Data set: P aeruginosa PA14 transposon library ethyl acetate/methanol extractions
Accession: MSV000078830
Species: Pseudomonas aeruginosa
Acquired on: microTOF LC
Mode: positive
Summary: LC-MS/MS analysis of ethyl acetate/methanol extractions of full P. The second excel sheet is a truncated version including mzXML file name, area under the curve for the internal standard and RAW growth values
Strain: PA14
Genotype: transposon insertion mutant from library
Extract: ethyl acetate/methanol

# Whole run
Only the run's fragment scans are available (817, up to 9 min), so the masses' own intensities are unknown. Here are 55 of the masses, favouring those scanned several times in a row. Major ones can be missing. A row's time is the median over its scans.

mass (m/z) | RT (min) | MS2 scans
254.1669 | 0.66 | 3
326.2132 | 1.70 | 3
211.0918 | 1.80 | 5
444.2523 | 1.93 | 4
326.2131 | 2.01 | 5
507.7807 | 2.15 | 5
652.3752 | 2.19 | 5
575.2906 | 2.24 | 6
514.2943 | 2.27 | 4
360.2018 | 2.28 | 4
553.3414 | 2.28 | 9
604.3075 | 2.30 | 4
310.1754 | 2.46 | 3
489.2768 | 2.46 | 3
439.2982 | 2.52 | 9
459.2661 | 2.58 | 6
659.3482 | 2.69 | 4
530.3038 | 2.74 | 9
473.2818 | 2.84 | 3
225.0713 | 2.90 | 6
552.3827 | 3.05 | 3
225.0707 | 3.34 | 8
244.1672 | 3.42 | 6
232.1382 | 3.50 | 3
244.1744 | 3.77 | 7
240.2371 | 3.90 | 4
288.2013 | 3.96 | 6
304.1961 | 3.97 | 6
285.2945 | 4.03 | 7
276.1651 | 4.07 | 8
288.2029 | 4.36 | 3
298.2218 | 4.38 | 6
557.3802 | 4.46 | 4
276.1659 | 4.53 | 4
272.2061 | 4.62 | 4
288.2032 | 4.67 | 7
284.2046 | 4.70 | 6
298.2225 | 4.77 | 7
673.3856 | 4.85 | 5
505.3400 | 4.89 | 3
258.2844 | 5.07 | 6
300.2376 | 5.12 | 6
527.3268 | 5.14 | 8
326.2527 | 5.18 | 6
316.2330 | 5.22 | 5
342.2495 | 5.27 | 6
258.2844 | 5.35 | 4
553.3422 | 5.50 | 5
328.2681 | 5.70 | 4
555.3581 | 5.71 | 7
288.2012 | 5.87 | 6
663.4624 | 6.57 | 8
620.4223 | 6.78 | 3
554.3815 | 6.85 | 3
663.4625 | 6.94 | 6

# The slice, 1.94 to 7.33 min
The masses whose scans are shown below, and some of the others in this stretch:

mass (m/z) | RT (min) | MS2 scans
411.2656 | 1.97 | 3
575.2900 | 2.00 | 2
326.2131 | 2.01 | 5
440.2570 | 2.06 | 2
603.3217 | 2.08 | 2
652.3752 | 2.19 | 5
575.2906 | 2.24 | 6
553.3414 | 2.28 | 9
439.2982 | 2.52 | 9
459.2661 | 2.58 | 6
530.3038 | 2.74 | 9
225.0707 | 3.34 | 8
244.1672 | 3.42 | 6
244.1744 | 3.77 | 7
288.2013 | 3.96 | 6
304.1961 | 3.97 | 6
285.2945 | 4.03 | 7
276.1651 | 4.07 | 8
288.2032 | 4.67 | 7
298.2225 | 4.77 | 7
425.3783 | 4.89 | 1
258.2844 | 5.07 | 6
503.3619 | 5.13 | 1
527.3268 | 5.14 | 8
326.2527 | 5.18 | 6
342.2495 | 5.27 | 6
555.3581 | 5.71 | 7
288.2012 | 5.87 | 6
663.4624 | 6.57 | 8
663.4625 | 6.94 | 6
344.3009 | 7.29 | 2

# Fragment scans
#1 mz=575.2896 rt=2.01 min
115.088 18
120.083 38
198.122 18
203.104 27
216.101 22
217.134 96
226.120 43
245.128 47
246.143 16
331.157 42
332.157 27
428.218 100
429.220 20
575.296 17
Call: Tentatively NC(=O)CCC(NC(=O)C1CCCN1C(=O)C1CCCN1C(=O)C(N)Cc1ccccc1)C(=O)NC(CO)C(=O)O or a related isomer (C27H38N6O8, [M+H]+). A better scan would help confirm this.
Fragment ions: 115.088: C5H11N2O+ | 216.101: C13H14NO2+ | 217.134: C13H17N2O+ | 245.128: C14H17N2O2+ | 246.143: C10H20N3O4+

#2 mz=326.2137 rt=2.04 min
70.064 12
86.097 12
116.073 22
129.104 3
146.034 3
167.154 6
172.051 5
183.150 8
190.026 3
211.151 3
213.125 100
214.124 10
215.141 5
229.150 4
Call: Tentative composition C21H28NO2+. A better scan would help confirm this.
Fragment ions: 70.064: C4H8N+ | 86.097: C5H12N+ | 213.125: C15H17O+ (loss of C6H11NO) | 214.124: C14H16NO+ (loss of C7H12O) | 215.141: C15H19O+ (loss of C6H9NO)

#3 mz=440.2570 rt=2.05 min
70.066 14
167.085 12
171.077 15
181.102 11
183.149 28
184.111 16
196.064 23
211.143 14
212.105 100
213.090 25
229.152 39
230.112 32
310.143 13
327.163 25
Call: Tentative composition C25H34N3O4+. May be an in-source fragment.
Fragment ions: 70.066: C4H8N+ | 167.085: C13H11+ | 171.077: C7H11N2O3+ | 181.102: C14H13+ | 183.149: C10H19N2O+ | 184.111: C13H14N+ | 211.143: C11H19N2O2+ | 212.105: C14H14NO+ | 213.090: C14H13O2+ | 230.112: C9H16N3O4+ | 310.143: C19H20NO3+ (loss of C6H14N2O)

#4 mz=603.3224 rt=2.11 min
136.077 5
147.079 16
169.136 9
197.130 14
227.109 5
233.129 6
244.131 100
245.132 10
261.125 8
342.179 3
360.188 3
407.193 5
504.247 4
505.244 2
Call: Likely CC(C)C(N)C(=O)N1CCCC1C(=O)NC(Cc1ccc(O)cc1)C(=O)N1CCCC1C(=O)NC(CCC(N)=O)C(=O)O or a close isomer (C29H42N6O8, [M+H]+).
Fragment ions: 136.077: C8H10NO+ | 197.130: C10H17N2O2+ | 233.129: C13H17N2O2+ | 504.247: C24H34N5O7+ (loss of C5H9NO)

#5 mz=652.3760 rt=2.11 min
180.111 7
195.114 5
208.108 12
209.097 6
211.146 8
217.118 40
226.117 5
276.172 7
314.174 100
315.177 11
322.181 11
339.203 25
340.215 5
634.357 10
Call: Ion C30H50N7O9+, likely [M+H]+ of C30H49N7O9; structure open. Likely class: Polypeptides.
Fragment ions: 195.114: C10H15N2O2+ | 208.108: C10H14N3O2+ | 634.357: C30H48N7O8+ (loss of H2O)
Structure candidates for C30H49N7O9 [M+H]+, most likely first: 0.13 CC(C)CC(NC(=O)C1CCCN1C(=O)C(N)CCC(N)=O)C(=O)N1CCCC1C(=O)N1CCCC1C(=O)NC(C(=O)O)C(C)O (in silico) | 0.87 something else

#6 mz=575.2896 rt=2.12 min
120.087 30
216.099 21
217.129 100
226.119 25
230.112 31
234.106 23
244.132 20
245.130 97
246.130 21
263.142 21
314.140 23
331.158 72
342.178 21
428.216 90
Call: Tentatively NC(=O)CCC(NC(=O)C1CCCN1C(=O)C1CCCN1C(=O)C(N)Cc1ccccc1)C(=O)NC(CO)C(=O)O or a related isomer (C27H38N6O8, [M+H]+). A better scan would help confirm this.
Fragment ions: 217.129: C8H17N4O3+ | 226.119: C10H16N3O3+ | 234.106: C8H16N3O5+ | 246.130: C18H16N+

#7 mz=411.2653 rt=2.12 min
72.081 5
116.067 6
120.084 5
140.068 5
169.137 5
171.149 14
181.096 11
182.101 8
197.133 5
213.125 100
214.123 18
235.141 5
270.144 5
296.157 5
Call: Tentatively CC(C)C(N)C(=O)NC(C(=O)N1CCCC1C(=O)N1CCCC1C(=O)O)C(C)C or a related isomer (C20H34N4O5, [M+H]+). A better scan would help confirm this.
Fragment ions: 72.081: C4H10N+ | 171.149: C9H19N2O+ | 181.096: C9H13N2O2+ | 197.133: C15H17+ | 214.123: C14H16NO+ | 270.144: C12H20N3O4+ (loss of C8H15NO) | 296.157: C14H22N3O4+ (loss of C6H13NO)

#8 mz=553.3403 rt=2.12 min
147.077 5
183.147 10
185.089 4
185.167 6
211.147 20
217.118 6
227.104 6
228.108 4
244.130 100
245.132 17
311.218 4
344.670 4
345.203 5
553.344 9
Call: Ion C26H45N6O7+, likely [M+H]+ of C26H44N6O7; structure open.
Fragment ions: 147.077: C5H11N2O3+ | 211.147: C16H19+
Structure candidates for C26H44N6O7 [M+H]+, most likely first: 0.51 CC(C)CC(N)C(=O)N1CCCC1C(=O)NC(C(=O)N1CCCC1C(=O)NC(CCC(N)=O)C(=O)O)C(C)C | 0.04 CCC(C)C(N)C(=O)N1CCCC1C(=O)NC(C(=O)N1CCCC1C(=O)NC(CCC(N)=O)C(=O)O)C(C)C (in silico) | 0.45 something else

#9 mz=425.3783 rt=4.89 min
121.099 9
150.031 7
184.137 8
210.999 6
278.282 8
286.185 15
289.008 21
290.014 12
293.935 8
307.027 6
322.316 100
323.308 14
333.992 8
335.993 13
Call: Tentative composition C25H49N2O3+. A better scan would help confirm this. Some main peaks are unassigned, so the spectrum may be mixed.

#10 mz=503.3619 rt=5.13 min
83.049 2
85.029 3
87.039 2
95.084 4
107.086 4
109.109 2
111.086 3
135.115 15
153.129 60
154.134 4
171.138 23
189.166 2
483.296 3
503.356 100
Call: Ion C27H51O8+, likely [M+H]+ of C27H50O8; structure open.
Fragment ions: 85.029: C4H5O2+ | 95.084: C7H11+ | 107.086: C8H11+ | 135.115: C10H15+ | 153.129: C10H17O+ | 171.138: C10H19O2+ | 503.356: precursor
Structure candidates for C27H50O8 [M+H]+, most likely first: 0.49 CCCCCCCC(CC(=O)O)OC(=O)CC(CCCCCCC)OC1OC(C)C(O)C(O)C1C | 0.51 something else

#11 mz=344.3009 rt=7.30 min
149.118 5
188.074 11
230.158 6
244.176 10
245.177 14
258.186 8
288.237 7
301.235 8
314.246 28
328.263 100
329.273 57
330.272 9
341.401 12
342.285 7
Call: Tentative composition C23H38NO+.
Fragment ions: 258.186: C17H24NO+ (loss of C6H14) | 314.246: C21H32NO+ (loss of C2H6) | 328.263: C22H34NO+ (loss of CH4)

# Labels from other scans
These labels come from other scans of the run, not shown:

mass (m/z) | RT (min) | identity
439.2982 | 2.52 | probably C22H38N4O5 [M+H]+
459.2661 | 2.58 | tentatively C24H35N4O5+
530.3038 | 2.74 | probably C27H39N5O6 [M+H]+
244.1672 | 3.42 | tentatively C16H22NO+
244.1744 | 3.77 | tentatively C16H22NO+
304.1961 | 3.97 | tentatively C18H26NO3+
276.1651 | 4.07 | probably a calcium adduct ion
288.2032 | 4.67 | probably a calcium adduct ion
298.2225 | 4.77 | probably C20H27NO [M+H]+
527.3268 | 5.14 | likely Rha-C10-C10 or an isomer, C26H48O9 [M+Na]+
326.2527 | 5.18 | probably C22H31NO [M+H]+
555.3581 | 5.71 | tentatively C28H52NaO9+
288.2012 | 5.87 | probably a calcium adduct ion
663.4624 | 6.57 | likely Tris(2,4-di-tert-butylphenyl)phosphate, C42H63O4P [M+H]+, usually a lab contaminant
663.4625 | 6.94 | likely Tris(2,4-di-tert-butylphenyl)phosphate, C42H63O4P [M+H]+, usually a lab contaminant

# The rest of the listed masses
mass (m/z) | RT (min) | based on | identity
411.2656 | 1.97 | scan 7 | tentatively CC(C)C(N)C(=O)NC(C(=O)N1CCCC1C(=O)N1CCCC1C(=O)O)C(C)C or an isomer, C20H34N4O5 [M+H]+
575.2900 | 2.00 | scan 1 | tentatively NC(=O)CCC(NC(=O)C1CCCN1C(=O)C1CCCN1C(=O)C(N)Cc1ccccc1)C(=O)NC(CO)C(=O)O or an isomer, C27H38N6O8 [M+H]+
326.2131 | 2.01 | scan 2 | tentatively C21H28NO2+
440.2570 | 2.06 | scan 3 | tentatively C25H34N3O4+
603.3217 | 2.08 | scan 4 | likely CC(C)C(N)C(=O)N1CCCC1C(=O)NC(Cc1ccc(O)cc1)C(=O)N1CCCC1C(=O)NC(CCC(N)=O)C(=O)O or an isomer, C29H42N6O8 [M+H]+
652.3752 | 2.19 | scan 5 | probably C30H49N7O9 [M+H]+
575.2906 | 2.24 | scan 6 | tentatively NC(=O)CCC(NC(=O)C1CCCN1C(=O)C1CCCN1C(=O)C(N)Cc1ccccc1)C(=O)NC(CO)C(=O)O or an isomer, C27H38N6O8 [M+H]+
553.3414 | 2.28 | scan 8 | probably C26H44N6O7 [M+H]+
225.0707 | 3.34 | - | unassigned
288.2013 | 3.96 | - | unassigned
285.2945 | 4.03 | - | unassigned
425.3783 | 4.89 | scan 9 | tentatively C25H49N2O3+ (the spectrum may be mixed)
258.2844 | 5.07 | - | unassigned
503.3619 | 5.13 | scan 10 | probably C27H50O8 [M+H]+
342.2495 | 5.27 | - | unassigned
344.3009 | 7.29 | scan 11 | tentatively C23H38NO+